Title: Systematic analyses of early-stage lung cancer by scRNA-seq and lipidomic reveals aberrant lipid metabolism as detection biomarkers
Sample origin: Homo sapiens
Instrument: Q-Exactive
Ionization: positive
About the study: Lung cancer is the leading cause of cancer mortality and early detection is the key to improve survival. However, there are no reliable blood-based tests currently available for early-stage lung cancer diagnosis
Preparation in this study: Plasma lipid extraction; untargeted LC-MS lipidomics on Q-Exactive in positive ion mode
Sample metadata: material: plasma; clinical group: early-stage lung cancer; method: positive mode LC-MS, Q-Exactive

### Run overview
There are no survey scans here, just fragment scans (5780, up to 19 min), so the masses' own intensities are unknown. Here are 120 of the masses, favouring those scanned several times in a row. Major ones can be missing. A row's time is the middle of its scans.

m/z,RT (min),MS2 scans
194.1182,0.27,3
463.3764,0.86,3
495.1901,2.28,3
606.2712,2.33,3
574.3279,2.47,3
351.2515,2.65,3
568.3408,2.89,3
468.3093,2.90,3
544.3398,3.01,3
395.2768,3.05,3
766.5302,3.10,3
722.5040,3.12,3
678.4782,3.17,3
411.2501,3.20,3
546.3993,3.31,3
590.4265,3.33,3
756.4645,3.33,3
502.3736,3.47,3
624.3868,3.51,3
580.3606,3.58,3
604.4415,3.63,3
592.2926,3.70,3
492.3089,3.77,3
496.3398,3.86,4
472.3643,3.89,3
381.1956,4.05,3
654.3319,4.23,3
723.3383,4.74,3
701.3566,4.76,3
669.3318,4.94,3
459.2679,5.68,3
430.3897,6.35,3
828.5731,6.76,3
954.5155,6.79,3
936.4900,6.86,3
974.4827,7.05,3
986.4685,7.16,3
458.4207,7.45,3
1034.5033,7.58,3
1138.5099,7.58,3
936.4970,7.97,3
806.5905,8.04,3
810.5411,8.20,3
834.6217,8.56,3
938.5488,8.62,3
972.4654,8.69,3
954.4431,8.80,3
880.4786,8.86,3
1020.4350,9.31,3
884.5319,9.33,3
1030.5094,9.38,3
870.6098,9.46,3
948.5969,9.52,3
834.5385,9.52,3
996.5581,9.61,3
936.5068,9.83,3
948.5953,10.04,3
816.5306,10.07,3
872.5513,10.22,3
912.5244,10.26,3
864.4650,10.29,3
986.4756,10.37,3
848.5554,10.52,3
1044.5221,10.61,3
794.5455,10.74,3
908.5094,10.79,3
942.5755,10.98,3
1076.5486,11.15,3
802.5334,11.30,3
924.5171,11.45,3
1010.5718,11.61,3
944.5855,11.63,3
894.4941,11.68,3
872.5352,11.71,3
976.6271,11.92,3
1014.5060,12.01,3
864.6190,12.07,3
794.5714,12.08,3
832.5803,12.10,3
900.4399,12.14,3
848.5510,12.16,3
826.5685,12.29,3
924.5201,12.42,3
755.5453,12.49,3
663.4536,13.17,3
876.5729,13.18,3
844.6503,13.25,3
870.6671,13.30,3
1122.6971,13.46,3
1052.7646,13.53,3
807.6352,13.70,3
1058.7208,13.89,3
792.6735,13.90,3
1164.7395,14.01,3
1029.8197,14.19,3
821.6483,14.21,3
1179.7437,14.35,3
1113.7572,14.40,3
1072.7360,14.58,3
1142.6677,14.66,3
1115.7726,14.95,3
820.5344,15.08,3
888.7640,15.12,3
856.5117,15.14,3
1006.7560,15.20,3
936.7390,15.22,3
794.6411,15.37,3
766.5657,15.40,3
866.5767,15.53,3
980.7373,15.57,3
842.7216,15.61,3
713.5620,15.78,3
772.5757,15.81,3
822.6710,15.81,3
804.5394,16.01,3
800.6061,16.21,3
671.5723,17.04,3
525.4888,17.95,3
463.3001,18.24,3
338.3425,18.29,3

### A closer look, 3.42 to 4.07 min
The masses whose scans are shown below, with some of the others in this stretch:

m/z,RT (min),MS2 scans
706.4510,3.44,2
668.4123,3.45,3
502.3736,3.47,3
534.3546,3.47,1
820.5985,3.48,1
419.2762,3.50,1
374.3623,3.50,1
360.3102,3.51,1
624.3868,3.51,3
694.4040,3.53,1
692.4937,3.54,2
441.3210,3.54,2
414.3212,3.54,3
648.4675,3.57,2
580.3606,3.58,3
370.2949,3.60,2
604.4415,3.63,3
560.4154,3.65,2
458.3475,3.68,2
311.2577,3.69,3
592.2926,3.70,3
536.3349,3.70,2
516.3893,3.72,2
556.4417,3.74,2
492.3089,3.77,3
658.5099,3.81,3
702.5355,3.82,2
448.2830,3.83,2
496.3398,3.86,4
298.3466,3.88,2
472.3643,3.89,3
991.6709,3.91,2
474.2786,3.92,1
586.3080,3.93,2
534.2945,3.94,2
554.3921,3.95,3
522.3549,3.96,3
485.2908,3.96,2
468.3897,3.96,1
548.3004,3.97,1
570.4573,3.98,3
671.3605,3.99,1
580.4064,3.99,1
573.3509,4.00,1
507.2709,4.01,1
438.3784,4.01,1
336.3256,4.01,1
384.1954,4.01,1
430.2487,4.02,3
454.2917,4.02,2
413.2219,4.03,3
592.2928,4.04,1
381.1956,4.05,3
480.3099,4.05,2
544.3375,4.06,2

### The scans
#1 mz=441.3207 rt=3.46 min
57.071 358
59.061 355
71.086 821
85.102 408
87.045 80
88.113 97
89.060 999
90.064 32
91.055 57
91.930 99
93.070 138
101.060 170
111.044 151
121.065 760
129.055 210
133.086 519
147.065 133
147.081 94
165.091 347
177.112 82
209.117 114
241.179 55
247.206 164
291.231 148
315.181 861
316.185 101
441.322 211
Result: [M+H]+ of C25H44O6; a weak lead is CCCCCCC(C)(C)c1ccc(OCCOCCOCCOCCOCCO)cc1 or something close to it. Class: Benzene and substituted derivatives.
Peak assignments:
  57.071 C4H9+
  71.086 C5H11+
  85.102 C6H13+
  87.045 C4H7O2+
  91.055 C7H7+
  93.070 C7H9+
  101.060 C5H9O2+
  111.044 C6H7O2+
  121.065 C8H9O+
  129.055 C6H9O3+
  147.065 C6H11O4+
  147.081 C10H11O+
  165.091 C10H13O2+
  209.117 C12H17O3+
  241.179 C14H25O3+
  247.206 C17H27O+
  315.181 C16H27O6+
  441.322 precursor
Ranked candidates for C25H44O6 [M+H]+:
  CCCCCCC(C)(C)c1ccc(OCCOCCOCCOCCOCCO)cc1 (0.19)
  CCCCCCCCCc1ccc(OCCOCCOCCOCCOCCO)cc1 (0.13)
  other (0.68)

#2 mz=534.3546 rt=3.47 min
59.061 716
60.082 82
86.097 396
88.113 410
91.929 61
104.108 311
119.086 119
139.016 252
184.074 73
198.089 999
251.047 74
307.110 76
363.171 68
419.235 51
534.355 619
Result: Ion formula probably C27H53NO7P+. Class: Glycerophospholipids.
Peak assignments:
  60.082 C3H10N+
  86.097 C5H12N+
  88.113 C5H14N+
  104.108 C5H14NO+
  119.086 C9H11+
  139.016 C3H8O4P+
  198.089 C6H17NO4P+
  251.047 C12H12O4P+
  534.355 precursor
Ranked candidates for C27H53NO7P [M]+:
  CCCCCC=CCC=CCCCCCCCC(=O)OCC(O)COP(=O)(OC)OCC[N+](C)(C)C (in silico) (0.10)
  CCCCCC=CCC=CCCCCCCCC(=O)OC(CO)COP(=O)(OC)OCC[N+](C)(C)C (in silico) (0.03)
  other (0.87)

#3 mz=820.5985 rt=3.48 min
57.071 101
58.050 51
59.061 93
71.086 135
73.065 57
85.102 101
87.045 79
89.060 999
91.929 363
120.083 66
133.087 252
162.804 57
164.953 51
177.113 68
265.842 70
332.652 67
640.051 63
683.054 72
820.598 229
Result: Ion C40H86NO15+, likely [M+NH4]+ of C40H82O15; structure open.
Peak assignments:
  57.071 C4H9+
  71.086 C5H11+
  73.065 C4H9O+
  85.102 C6H13+
  87.045 C4H7O2+
  89.060 C4H9O2+
  133.087 C6H13O3+
  177.113 C8H17O4+
  820.598 precursor

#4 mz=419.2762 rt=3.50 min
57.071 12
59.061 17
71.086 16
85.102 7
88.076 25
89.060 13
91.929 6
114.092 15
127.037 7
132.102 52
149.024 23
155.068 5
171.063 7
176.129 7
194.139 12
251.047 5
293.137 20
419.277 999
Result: Ion formula C23H40NaO5+; adduct and structure open. Another ion of the same compound would help confirm this.

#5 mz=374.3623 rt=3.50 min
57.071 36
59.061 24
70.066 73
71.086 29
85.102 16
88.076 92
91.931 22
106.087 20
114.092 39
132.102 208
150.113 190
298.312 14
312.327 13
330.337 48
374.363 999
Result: [M]+ of C22H48NO3; a weak lead is hexadecyl-tris(2-hydroxyethyl)azanium, CCCCCCCCCCCCCCCC[N+](CCO)(CCO)CCO or something close to it. Class: Organonitrogen compounds.
Peak assignments:
  57.071 C4H9+
  70.066 C4H8N+
  71.086 C5H11+
  85.102 C6H13+
  88.076 C4H10NO+
  106.087 C4H12NO2+
  114.092 C6H12NO+
  132.102 C6H14NO2+
  150.113 C6H16NO3+
  298.312 C19H40NO+ (C3H8O2 lost)
  312.327 C20H42NO+ (C2H6O2 lost)
  330.337 C20H44NO2+ (C2H4O lost)
  374.363 precursor

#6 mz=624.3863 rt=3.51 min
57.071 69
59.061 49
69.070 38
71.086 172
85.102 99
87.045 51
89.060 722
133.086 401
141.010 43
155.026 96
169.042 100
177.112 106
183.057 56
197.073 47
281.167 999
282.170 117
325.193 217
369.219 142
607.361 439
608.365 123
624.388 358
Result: Ranked ion formulas (unconfirmed): C30H59NO10P+, score 0.61; C32H54N3O9+, score 0.23. Under C30H59NO10P+: peaks explained: 607.361 C30H56O10P+, 325.193 C18H30O3P+, 177.112 C8H17O4+, 133.086 C6H13O3+, 89.060 C4H9O2+, 87.045 C4H7O2+, 85.102 C6H13+, 71.086 C5H11+, 57.071 C4H9+. Mass differences fit NH3 to 607.361.

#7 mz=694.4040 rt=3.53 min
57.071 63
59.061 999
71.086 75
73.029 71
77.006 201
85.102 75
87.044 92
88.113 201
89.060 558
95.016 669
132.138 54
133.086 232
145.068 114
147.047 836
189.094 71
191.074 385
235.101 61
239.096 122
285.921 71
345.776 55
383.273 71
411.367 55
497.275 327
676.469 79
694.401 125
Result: Small ions: 132.138 C7H18NO+, 89.060 C4H9O2+, 88.113 C5H14N+, 87.044 C4H7O2+, 85.102 C6H13+, 73.029 C3H5O2+, 71.086 C5H11+, 59.061 C2H7N2+, 57.071 C4H9+. Often a marker: 89.060 (polyethylene glycol unit); isomers are possible.

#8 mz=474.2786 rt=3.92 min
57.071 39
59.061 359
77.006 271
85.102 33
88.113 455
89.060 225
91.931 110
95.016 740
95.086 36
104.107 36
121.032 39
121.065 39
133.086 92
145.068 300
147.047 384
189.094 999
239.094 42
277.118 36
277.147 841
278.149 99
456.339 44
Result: Ranked ion formulas (unconfirmed): C26H40N3O3S+, score 0.10. Small ions: 89.060 C4H9O2+, 88.113 C5H14N+, 59.061 C2H7N2+. Often a marker: 89.060 (polyethylene glycol unit); isomers are possible.

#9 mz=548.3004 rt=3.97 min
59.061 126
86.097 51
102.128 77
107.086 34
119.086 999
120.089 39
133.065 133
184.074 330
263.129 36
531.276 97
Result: Small ions: 119.086 C9H11+, 102.128 C6H16N+, 86.097 C5H12N+, 59.061 C2H7N2+.

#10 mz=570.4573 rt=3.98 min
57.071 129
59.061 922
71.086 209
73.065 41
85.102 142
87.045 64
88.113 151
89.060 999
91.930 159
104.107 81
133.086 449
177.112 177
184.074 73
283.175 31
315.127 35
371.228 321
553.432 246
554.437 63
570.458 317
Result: Ion formula probably C29H64NO9+.
Peak assignments:
  57.071 C4H9+
  71.086 C5H11+
  73.065 C4H9O+
  85.102 C6H13+
  87.045 C4H7O2+
  89.060 C4H9O2+
  133.086 C6H13O3+
  177.112 C8H17O4+
  371.228 C16H35O9+
  553.432 C29H61O9+ (NH3 lost)
  570.458 precursor
Ranked candidates for C29H60O9 [M+NH4]+:
  CCCCCCCCCCCC(C)OCCOCCOCCOCCOCCOCCOCCOCCO (0.16)
  CCCCCCCCCCCCCOCCOCCOCCOCCOCCOCCOCCOCCO (0.16)
  other (0.68)

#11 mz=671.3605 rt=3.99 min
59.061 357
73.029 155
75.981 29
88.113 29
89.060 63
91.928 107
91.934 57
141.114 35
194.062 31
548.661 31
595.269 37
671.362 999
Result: Ion formula probably C33H57N2O8P2+. Another ion of the same compound would help confirm this.
Peak assignments:
  59.061 C2H7N2+
  73.029 C3H5O2+
  88.113 C5H14N+
  194.062 C13H8NO+
  671.362 precursor

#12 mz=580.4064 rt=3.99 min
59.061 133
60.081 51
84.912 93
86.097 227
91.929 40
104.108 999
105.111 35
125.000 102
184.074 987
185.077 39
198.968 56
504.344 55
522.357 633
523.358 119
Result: Ion formula probably C28H59N3O7P+. Class: Glycerophospholipids.
Peak assignments:
  59.061 C2H7N2+
  60.081 C3H10N+
  86.097 C5H12N+
  104.108 C5H14NO+
  125.000 C2H6O4P+
  504.344 C26H51NO6P+ (C2H8N2O lost)
  522.357 C26H53NO7P+ (C2H6N2 lost)

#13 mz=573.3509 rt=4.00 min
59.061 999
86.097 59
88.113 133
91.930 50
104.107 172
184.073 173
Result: Small ions: 104.107 C5H14NO+, 88.113 C5H14N+, 86.097 C5H12N+, 59.061 C2H7N2+. Often a marker: 104.107 (choline); isomers are possible.

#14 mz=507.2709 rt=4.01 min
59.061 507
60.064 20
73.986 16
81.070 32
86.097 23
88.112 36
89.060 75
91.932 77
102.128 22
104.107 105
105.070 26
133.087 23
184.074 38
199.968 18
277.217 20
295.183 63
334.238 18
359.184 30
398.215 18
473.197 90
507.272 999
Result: Ion formula probably C29H40NaO6+. Another ion of the same compound would help confirm this.

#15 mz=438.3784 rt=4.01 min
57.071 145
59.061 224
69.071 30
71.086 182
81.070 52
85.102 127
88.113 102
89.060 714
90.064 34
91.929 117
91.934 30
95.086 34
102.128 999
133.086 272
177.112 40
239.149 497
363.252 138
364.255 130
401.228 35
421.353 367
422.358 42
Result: Ion formula probably C23H52NO6+. Class: Organooxygen compounds.
Peak assignments:
  57.071 C4H9+
  71.086 C5H11+
  81.070 C6H9+
  85.102 C6H13+
  239.149 C10H23O6+
  421.353 C23H49O6+ (NH3 lost)

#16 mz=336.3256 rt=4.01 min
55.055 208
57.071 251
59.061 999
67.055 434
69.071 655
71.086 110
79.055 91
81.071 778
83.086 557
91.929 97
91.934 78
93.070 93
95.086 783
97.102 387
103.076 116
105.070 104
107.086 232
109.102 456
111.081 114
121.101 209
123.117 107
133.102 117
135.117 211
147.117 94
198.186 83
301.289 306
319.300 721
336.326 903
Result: Ion formula C22H42NO+; adduct and structure open. This scan alone may not settle the call.
Peak assignments:
  55.055 C4H7+
  57.071 C4H9+
  67.055 C5H7+
  69.071 C5H9+
  71.086 C5H11+
  79.055 C6H7+
  81.071 C6H9+
  83.086 C6H11+
  93.070 C7H9+
  95.086 C7H11+
  97.102 C7H13+
  105.070 C8H9+
  107.086 C8H11+
  109.102 C8H13+
  111.081 C7H11O+
  121.101 C9H13+
  123.117 C9H15+
  133.102 C10H13+
  135.117 C10H15+
  147.117 C11H15+
  198.186 C12H24NO+
  301.289 C22H37+ (H2O + NH3 lost)
  319.300 C22H39O+ (NH3 lost)
  336.326 precursor

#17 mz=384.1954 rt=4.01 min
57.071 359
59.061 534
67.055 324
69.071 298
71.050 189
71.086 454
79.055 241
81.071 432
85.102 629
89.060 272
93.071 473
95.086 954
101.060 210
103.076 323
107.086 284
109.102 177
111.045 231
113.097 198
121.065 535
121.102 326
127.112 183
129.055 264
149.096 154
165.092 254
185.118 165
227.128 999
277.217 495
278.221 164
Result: Ranked ion formulas (unconfirmed): C18H30N3O4S+, score 0.16. Small ions: 121.102 C9H13+, 109.102 C8H13+, 107.086 C8H11+, 95.086 C7H11+, 93.071 C7H9+, 89.060 C4H9O2+, 85.102 C6H13+, 81.071 C6H9+, 79.055 C6H7+, 71.086 C5H11+, 69.071 C5H9+, 67.055 C5H7+, 59.061 C2H7N2+, 57.071 C4H9+. Often a marker: 89.060 (polyethylene glycol unit); isomers are possible.

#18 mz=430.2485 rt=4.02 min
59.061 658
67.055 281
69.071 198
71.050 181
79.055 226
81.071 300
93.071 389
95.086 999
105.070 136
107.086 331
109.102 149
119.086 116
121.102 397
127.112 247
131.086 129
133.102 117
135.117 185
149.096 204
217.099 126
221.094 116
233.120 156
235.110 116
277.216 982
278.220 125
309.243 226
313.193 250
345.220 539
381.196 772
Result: Ranked ion formulas (unconfirmed): C27H32N3O2+, score 0.29. Small ions: 135.117 C10H15+, 133.102 C10H13+, 131.086 C10H11+, 121.102 C9H13+, 119.086 C9H11+, 109.102 C8H13+, 107.086 C8H11+, 105.070 C8H9+, 95.086 C7H11+, 93.071 C7H9+, 81.071 C6H9+, 79.055 C6H7+, 69.071 C5H9+, 67.055 C5H7+, 59.061 C2H7N2+.

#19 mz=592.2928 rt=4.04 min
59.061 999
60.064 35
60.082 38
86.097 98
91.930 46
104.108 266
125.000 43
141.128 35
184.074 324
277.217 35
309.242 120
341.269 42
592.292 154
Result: Small ions: 104.108 C5H14NO+, 86.097 C5H12N+, 59.061 C2H7N2+. Often a marker: 104.108 (choline); isomers are possible.

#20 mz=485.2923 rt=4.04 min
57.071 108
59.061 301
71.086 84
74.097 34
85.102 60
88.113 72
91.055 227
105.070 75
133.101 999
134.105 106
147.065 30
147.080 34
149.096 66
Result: [M+H]+ of C29H40O6, probably CCCc1ccc(C2OC(C(O)CO)C3OC(c4ccc(CCC)cc4)OC(CCC)C3O2)cc1. Class: Benzene and substituted derivatives.
Peak assignments:
  57.071 C4H9+
  71.086 C5H11+
  85.102 C6H13+
  91.055 C7H7+ benzyl/tropylium
  105.070 C8H9+
  133.101 C10H13+
  149.096 C10H13O+
Ranked candidates for C29H40O6 [M+H]+:
  CCCc1ccc(C2OC(C(O)CO)C3OC(c4ccc(CCC)cc4)OC(CCC)C3O2)cc1 (0.74)
  other (0.26)

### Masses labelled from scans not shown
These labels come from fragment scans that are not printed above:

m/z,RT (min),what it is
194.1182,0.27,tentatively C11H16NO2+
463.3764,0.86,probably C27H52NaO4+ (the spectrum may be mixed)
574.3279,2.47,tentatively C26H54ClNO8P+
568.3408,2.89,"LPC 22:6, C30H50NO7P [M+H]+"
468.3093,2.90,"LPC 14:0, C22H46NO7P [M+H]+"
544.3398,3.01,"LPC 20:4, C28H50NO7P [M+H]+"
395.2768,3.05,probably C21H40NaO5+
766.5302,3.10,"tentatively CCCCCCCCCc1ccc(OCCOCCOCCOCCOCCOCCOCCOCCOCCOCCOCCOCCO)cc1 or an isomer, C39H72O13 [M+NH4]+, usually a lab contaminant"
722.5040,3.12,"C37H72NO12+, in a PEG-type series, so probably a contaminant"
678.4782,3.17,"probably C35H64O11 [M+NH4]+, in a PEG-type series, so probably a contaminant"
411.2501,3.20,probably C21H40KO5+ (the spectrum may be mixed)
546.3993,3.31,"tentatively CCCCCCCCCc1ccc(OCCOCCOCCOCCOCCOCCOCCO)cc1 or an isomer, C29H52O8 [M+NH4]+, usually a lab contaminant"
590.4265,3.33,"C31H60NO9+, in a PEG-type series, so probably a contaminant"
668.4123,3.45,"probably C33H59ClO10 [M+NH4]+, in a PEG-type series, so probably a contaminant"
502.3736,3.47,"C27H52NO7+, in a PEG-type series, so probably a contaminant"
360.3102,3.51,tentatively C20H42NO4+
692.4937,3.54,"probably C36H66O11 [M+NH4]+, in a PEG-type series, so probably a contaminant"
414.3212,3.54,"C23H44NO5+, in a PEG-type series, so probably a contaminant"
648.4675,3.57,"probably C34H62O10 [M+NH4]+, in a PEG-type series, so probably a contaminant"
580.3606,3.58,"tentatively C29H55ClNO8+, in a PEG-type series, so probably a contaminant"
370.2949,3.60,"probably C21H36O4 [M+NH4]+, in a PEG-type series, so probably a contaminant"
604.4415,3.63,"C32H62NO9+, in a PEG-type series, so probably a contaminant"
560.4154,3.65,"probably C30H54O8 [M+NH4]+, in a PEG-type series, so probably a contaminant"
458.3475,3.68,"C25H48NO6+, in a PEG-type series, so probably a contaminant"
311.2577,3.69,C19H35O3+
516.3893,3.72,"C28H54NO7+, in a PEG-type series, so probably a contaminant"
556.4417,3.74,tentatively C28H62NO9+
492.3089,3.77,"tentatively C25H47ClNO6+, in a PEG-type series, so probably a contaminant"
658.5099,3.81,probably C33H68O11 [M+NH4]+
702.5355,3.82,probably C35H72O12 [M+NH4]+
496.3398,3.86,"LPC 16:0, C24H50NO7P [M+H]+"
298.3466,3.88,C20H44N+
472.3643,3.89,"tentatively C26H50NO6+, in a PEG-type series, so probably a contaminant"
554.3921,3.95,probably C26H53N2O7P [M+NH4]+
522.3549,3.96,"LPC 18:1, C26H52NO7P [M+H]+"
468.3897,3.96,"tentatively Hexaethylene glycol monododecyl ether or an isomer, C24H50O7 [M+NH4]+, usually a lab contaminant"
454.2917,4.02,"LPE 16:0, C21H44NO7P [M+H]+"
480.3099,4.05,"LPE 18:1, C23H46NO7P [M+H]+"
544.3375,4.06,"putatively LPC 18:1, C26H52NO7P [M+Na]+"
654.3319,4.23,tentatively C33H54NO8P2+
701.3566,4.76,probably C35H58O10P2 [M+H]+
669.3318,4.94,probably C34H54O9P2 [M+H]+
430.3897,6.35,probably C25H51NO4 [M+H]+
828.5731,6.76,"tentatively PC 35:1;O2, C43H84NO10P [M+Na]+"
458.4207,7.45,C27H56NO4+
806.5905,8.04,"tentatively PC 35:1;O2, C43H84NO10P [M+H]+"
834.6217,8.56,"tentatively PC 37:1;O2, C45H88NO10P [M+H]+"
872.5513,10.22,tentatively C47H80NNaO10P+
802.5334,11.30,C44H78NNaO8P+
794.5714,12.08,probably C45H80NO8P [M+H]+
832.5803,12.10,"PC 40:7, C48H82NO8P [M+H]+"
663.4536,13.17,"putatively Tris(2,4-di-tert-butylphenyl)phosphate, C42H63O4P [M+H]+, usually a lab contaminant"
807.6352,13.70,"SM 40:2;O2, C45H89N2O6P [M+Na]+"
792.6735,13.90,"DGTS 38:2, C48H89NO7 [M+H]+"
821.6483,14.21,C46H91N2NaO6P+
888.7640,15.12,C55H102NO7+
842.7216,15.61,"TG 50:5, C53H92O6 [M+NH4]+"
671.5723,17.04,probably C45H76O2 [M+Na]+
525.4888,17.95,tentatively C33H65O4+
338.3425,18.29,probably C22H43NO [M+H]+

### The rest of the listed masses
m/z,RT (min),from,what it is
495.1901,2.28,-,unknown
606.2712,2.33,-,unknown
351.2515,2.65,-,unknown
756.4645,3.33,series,"probably an ethoxylated polymer, one of a series 44.026 Da apart in neutral mass"
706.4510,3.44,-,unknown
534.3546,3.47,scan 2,tentatively C27H53NO7P+
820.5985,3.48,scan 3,probably C40H82O15 [M+NH4]+
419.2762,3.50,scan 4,probably C23H40NaO5+
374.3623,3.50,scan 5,"tentatively hexadecyl-tris(2-hydroxyethyl)azanium or an isomer, C22H48NO3 [M]+, usually a lab contaminant"
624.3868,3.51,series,"probably an ethoxylated polymer, one of a series 44.026 Da apart in neutral mass"
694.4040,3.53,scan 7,unknown
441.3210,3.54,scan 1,"tentatively CCCCCCC(C)(C)c1ccc(OCCOCCOCCOCCOCCO)cc1 or an isomer, C25H44O6 [M+H]+, usually a lab contaminant"
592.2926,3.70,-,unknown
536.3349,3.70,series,"probably an ethoxylated polymer, one of a series 44.026 Da apart in neutral mass"
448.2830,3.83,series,"probably an ethoxylated polymer, one of a series 44.026 Da apart in neutral mass"
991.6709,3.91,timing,probably [2M+H]+ of the molecule that gives 496.3398 (LPC 16:0)
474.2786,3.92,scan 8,unknown
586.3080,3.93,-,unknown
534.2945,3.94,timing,probably [M+K]+ of the molecule that gives 496.3398 (LPC 16:0)
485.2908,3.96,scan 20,"likely CCCc1ccc(C2OC(C(O)CO)C3OC(c4ccc(CCC)cc4)OC(CCC)C3O2)cc1, C29H40O6 [M+H]+"
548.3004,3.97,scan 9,unknown
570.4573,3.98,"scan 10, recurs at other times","tentatively C29H64NO9+ (perhaps background, or a peak's tail)"
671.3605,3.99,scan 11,tentatively C33H57N2O8P2+
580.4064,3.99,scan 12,tentatively C28H59N3O7P+
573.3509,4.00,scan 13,unknown
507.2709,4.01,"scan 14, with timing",probably [M+Na]+ of the molecule that gives 485.2908 (C29H40O6)
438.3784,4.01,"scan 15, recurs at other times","tentatively C23H52NO6+ (perhaps background, or a peak's tail)"
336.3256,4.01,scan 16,probably C22H42NO+
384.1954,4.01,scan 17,unknown
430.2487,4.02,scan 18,unknown
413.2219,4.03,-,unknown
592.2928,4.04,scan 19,unknown
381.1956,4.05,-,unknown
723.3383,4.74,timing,probably [M+Na]+ of the molecule that gives 701.3566 (C35H58O10P2)
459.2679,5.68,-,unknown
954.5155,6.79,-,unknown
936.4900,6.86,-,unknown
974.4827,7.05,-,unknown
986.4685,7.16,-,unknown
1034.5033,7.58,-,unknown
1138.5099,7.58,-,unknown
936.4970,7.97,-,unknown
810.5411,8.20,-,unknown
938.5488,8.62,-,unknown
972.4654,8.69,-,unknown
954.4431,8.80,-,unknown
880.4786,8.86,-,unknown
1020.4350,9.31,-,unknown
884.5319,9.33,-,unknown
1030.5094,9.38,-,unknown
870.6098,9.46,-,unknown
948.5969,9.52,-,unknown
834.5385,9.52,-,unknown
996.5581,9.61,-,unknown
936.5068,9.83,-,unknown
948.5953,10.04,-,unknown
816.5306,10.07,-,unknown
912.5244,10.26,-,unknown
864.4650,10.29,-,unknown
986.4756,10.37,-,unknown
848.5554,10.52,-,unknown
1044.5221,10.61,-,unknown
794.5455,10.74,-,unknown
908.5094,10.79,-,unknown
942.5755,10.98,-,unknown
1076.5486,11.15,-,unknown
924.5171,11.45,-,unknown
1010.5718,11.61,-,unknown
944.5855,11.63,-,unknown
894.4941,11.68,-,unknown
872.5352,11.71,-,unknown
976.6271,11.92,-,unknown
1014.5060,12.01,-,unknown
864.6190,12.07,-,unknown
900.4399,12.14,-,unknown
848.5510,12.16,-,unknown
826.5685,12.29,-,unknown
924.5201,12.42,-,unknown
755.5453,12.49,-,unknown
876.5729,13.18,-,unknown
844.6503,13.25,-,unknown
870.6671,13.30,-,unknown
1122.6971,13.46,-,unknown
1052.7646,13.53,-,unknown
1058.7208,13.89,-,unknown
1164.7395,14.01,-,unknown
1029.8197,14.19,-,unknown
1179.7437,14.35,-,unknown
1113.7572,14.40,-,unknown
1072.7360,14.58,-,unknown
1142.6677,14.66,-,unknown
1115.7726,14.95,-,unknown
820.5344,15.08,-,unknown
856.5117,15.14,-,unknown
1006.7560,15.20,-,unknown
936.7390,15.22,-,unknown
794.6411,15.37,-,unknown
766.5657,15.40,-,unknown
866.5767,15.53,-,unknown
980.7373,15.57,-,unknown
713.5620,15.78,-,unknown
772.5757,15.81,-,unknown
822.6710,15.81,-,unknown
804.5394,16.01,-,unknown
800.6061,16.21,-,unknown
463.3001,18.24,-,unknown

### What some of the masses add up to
- At 3.86 min, 3 masses probably come from one molecule, LPC 16:0 (C24H50NO7P): 496.3398 [M+H]+, 534.2945 [M+K]+ and 991.6709 [2M+H]+.
- At 3.96 min, 2 masses probably come from one molecule, likely CCCc1ccc(C2OC(C(O)CO)C3OC(c4ccc(CCC)cc4)OC(CCC)C3O2)cc1 (C29H40O6): 485.2908 [M+H]+ and 507.2709 [M+Na]+.
- At 4.76 min, 2 masses probably come from one molecule, C35H58O10P2: 701.3566 [M+H]+ and 723.3383 [M+Na]+.